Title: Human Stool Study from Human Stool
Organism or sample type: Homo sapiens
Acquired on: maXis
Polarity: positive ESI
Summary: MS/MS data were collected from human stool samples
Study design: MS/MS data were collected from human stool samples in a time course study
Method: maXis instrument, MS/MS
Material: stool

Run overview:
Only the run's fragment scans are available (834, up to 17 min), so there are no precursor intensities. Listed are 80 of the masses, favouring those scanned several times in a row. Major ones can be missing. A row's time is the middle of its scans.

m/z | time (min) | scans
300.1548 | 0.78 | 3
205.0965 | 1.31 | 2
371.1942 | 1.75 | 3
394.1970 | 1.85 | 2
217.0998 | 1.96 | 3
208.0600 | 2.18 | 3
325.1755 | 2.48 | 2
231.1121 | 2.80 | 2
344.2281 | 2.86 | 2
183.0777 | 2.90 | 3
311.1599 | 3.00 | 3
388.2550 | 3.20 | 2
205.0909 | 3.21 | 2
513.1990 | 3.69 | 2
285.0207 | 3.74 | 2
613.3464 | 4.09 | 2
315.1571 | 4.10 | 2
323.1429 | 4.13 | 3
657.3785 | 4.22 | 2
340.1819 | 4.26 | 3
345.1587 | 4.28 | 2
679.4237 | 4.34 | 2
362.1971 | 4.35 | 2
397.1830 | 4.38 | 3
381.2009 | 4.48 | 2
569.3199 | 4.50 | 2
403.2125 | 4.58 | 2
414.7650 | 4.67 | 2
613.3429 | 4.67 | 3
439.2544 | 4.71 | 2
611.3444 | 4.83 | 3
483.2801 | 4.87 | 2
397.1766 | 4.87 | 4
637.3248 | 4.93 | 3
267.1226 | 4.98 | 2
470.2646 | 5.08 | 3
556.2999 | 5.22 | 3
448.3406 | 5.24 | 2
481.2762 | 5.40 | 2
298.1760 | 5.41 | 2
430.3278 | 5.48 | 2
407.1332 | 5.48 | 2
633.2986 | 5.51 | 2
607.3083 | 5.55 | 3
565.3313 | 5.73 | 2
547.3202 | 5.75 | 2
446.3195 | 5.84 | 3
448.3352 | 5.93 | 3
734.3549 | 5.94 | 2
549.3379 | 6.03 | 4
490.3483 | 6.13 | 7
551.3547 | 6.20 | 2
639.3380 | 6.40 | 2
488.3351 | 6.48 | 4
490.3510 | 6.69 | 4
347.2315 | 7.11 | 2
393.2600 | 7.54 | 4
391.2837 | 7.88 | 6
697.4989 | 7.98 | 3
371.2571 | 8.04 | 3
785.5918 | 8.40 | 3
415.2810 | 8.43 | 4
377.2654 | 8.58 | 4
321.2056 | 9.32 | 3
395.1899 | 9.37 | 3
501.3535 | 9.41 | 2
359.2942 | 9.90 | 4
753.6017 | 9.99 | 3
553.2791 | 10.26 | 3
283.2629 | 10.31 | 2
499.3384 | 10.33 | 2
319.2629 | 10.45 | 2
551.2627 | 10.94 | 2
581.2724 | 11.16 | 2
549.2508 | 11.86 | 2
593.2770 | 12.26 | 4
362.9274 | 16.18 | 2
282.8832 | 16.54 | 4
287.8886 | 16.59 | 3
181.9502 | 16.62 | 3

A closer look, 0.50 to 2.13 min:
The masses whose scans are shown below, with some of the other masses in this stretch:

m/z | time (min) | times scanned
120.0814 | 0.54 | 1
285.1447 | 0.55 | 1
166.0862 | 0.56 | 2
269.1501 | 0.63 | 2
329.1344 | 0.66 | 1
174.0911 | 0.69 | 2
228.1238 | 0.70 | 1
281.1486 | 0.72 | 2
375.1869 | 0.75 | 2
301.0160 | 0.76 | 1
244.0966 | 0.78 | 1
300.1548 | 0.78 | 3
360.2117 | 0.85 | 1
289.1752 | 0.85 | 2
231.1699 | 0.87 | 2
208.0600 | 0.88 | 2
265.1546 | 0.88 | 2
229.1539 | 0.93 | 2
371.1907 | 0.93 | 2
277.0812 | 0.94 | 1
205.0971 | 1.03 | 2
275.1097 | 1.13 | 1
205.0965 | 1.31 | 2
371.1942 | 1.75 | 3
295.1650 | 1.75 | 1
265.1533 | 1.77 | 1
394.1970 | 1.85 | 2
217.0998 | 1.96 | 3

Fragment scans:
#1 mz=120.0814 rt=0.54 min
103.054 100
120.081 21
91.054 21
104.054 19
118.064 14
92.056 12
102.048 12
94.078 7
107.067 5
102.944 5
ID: Ion formula C8H10N+; adduct and structure open.
Peak assignments: 91.054 C7H7+ (CH3N lost); 103.054 C8H7+ (NH3 lost); 120.081 precursor

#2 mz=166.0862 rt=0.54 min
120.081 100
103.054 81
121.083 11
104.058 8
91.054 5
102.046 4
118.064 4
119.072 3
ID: [M+H]+ of Phenylalanine (C9H11NO2); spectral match. NC(Cc1ccccc1)C(=O)O Stereochemistry is not determined. Belongs to Organic acids and derivatives > Carboxylic acids and derivatives.
Peak assignments: 91.054 C7H7+ benzyl/tropylium; 103.054 C8H7+ (CH5NO2 lost); 118.064 C8H8N+ (CH4O2 lost); 120.081 C8H10N+ phenylalanine immonium

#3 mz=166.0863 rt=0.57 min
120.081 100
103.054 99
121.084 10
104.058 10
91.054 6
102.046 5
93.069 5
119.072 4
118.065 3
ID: Tentatively Phenylalanine, NC(Cc1ccccc1)C(=O)O (C9H11NO2, [M+H]+).
Chance of each structure for C9H11NO2 [M+H]+: Phenylalanine, NC(Cc1ccccc1)C(=O)O, p=0.67; none of these, p=0.33
Peak assignments: 91.054 C7H7+ (C2H5NO2 lost); 93.069 C7H9+ (C2H3NO2 lost); 103.054 C8H7+ (CH5NO2 lost); 120.081 C8H10N+ (CH2O2 lost)

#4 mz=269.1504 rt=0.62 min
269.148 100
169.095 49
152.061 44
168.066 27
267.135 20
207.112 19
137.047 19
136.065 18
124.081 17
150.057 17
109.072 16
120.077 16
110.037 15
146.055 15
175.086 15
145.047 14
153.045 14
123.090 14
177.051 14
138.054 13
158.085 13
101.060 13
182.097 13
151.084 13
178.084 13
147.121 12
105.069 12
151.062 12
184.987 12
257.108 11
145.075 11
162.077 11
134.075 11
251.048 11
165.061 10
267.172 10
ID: By mass alone: 168.066 C8H10NO3+, 101.060 C5H9O2+.

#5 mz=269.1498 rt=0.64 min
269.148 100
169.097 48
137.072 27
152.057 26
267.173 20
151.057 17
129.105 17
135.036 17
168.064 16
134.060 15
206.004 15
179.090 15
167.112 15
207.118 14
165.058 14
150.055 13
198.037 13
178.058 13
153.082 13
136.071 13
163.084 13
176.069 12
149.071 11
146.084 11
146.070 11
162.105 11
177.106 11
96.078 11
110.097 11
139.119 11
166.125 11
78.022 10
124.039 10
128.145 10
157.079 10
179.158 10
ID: By mass alone: 146.070 C8H8N3+.

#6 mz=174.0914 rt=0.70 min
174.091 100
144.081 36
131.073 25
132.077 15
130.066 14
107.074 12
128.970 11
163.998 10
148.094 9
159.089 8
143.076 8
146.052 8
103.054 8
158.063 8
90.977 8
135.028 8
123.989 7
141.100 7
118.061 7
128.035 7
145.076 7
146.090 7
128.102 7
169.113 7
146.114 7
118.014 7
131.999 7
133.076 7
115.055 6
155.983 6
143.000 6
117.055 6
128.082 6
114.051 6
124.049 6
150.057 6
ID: Ion formula C11H12NO+; adduct and structure open.

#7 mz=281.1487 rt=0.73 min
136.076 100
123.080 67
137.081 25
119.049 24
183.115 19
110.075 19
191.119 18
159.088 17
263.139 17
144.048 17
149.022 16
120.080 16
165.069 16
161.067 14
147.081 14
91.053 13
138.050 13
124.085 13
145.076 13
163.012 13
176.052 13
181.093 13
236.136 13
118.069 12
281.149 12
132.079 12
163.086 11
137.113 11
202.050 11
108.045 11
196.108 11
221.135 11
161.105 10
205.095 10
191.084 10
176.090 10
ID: Ion formula probably C14H21N2O4+.
Chance of each structure for C14H20N2O4 [M+H]+: Tyrosyl-Valine, CC(C)C(NC(=O)C(N)Cc1ccc(O)cc1)C(=O)O, p=0.06; CC(C)(C)OC(=O)NC(Cc1ccc(O)cc1)C(N)=O, p=0.04; CCCC(N)C(=O)NC(Cc1ccc(O)cc1)C(=O)O, p=0.03; none of these, p=0.87
Peak assignments: 91.053 C7H7+; 119.049 C8H7O+; 120.080 C8H10N+; 123.080 C8H11O+; 136.076 C8H10NO+; 145.076 C9H9N2+; 147.081 C10H11O+; 149.022 C8H5O3+; 163.086 C9H11N2O+; 165.069 C13H9+; 176.090 C7H14NO4+; 196.108 C11H16O3+•; 263.139 C14H19N2O3+ (H2O lost); 281.149 precursor

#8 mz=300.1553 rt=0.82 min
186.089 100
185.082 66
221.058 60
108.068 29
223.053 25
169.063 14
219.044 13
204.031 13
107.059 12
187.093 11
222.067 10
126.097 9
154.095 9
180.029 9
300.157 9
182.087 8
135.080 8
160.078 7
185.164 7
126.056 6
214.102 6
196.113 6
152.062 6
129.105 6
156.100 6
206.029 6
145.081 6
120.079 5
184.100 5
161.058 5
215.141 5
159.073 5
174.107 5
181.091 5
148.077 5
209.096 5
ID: By mass alone: 135.080 C9H11O+, 107.059 C6H7N2+.

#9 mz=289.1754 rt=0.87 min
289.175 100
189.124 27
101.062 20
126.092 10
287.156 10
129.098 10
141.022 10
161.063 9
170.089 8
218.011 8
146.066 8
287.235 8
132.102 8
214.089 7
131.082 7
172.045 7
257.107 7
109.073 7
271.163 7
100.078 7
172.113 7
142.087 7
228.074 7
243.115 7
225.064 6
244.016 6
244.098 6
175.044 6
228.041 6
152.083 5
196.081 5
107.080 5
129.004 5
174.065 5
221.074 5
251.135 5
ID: By mass alone: 132.102 C6H14NO2+, 126.092 C7H12NO+.

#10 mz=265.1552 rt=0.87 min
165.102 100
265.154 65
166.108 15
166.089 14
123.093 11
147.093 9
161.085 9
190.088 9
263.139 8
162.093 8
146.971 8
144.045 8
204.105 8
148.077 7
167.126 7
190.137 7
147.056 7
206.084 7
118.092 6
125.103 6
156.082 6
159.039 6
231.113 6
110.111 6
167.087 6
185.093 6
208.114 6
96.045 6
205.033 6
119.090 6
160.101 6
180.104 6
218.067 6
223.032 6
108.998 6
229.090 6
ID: Ion formula probably C14H21N2O3+. This scan alone may not settle the call.
Peak assignments: 144.045 C9H6NO+; 165.102 C9H13N2O+; 231.113 C13H15N2O2+; 265.154 precursor

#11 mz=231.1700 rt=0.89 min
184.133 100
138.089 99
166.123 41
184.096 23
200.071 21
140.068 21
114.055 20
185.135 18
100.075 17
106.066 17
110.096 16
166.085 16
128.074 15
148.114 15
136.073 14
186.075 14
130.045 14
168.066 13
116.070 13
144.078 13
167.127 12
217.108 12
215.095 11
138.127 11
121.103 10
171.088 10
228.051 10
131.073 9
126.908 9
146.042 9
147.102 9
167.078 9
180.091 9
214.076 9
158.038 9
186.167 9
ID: Ion C11H23N2O3+, likely [M+H]+ of C11H22N2O3; structure open. Some main peaks are unassigned, so the spectrum may be mixed.

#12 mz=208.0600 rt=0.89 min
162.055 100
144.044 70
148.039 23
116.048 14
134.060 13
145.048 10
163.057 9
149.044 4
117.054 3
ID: Ion C10H10NO4+, likely [M+H]+ of C10H9NO4; structure open. Class: Indoles and derivatives.
Chance of each structure for C10H9NO4 [M+H]+: 2-(7-hydroxy-2-oxo-1,3-dihydroindol-3-yl)acetic acid, O=C(O)CC1C(=O)Nc2c(O)cccc21, p=0.14; 2-(6-hydroxy-2-oxo-1,3-dihydroindol-3-yl)acetic acid, O=C(O)CC1C(=O)Nc2cc(O)ccc21, p=0.05; 2-(5-hydroxy-2-oxo-1,3-dihydroindol-3-yl)acetic acid, O=C(O)CC1C(=O)Nc2ccc(O)cc21 (in silico), p=0.03; none of these, p=0.78
Peak assignments: 116.048 C8H6N+ (C2H4O4 lost); 134.060 C8H8NO+ (C2H2O3 lost); 144.044 C9H6NO+ (CH2O2 + H2O lost); 148.039 C8H6NO2+ (C2H4O2 lost); 162.055 C9H8NO2+ (CH2O2 lost)

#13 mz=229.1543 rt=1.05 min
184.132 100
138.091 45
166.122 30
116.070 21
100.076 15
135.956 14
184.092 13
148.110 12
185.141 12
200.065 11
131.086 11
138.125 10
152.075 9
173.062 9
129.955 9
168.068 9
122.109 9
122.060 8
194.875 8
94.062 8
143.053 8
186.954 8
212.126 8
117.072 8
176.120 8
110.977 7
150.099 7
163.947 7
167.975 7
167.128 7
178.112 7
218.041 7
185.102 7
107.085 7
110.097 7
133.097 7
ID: Ion C11H21N2O3+, likely [M+H]+ of C11H20N2O3; structure open. Class: Carboxylic acids and derivatives.
Chance of each structure for C11H20N2O3 [M+H]+: 2-[(4R)-4-(2-hydroxypropyl)-2-oxopyrrolidin-1-yl]butanamide, CCC(C(N)=O)N1CC(CC(C)O)CC1=O, p=0.06; CCC(C(N)=O)N1CC(CCCO)CC1=O (in silico), p=0.04; none of these, p=0.90
Peak assignments: 100.076 C5H10NO+; 107.085 C8H11+; 110.097 C7H12N+; 116.070 C5H10NO2+; 122.060 C7H8NO+; 131.086 C10H11+; 133.097 C5H13N2O2+ (C6H8O lost); 138.091 C8H12NO+ (C3H9NO2 lost); 166.122 C10H16NO+ (CH5NO2 lost); 184.132 C10H18NO2+ (CH3NO lost)

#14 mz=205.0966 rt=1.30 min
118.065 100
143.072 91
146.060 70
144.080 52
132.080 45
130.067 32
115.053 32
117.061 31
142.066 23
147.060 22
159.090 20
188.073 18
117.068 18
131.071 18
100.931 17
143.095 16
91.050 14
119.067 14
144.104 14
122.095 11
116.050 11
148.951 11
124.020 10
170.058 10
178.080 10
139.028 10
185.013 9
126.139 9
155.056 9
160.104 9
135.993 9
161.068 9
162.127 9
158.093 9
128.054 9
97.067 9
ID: Tentatively Tryptophan, NC(Cc1c[nH]c2ccccc12)C(=O)O (C11H12N2O2, [M+H]+). This scan alone may not settle the call.
Chance of each structure for C11H12N2O2 [M+H]+: Tryptophan, NC(Cc1c[nH]c2ccccc12)C(=O)O, p=0.52; none of these, p=0.48
Peak assignments: 91.050 C2H7N2O2+; 116.050 C8H6N+ (C3H7NO2 lost); 118.065 C8H8N+ (C3H5NO2 lost); 122.095 C8H12N+ (C3HNO2 lost); 132.080 C9H10N+ (C2H3NO2 lost); 143.072 C10H9N+•; 144.080 C10H10N+ (CH3NO2 lost); 146.060 C9H8NO+ (C2H5NO lost); 159.090 C10H11N2+ (CH2O2 lost)

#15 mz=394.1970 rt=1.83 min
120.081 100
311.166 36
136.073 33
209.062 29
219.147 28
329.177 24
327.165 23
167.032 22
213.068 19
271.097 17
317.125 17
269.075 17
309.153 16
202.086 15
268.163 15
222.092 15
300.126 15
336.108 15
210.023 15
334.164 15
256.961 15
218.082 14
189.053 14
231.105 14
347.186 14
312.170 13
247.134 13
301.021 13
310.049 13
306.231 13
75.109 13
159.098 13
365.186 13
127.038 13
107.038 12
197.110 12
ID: By mass alone: 120.081 C8H10N+. Often a marker: 120.081 (phenylalanine immonium); isomers are possible.

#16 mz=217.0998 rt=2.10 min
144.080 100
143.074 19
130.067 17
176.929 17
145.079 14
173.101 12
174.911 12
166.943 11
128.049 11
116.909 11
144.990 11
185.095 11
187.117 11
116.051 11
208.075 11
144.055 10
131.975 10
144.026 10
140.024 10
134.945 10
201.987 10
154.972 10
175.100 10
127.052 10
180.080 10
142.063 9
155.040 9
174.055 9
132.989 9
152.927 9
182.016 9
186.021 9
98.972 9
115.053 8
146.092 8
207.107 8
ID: Not annotated.

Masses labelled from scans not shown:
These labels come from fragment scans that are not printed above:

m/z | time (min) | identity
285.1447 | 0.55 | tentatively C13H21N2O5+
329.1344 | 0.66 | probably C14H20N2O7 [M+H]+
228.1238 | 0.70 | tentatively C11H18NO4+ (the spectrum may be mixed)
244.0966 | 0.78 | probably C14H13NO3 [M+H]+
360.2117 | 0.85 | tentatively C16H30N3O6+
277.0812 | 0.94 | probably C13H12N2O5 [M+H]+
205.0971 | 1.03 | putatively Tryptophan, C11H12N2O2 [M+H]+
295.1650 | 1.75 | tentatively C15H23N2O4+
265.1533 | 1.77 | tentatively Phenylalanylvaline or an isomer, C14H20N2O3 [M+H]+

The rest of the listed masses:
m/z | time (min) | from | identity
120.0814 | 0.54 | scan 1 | C8H10N+
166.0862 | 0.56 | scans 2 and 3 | putatively Phenylalanine, C9H11NO2 [M+H]+
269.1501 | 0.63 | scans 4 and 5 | unassigned
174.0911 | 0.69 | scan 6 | probably C11H12NO+
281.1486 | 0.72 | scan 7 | tentatively C14H21N2O4+
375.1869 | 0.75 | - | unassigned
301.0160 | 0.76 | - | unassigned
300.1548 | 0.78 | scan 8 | unassigned
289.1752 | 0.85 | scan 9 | unassigned
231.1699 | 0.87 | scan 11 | probably C11H22N2O3 [M+H]+ (the spectrum may be mixed)
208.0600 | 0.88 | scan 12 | probably C10H9NO4 [M+H]+
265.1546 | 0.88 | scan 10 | tentatively C14H21N2O3+
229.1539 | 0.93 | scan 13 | probably C11H20N2O3 [M+H]+
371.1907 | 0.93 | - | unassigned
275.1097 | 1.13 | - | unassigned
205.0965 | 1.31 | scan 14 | tentatively Tryptophan, C11H12N2O2 [M+H]+
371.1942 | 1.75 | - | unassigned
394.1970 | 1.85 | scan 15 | unassigned
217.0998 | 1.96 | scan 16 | unassigned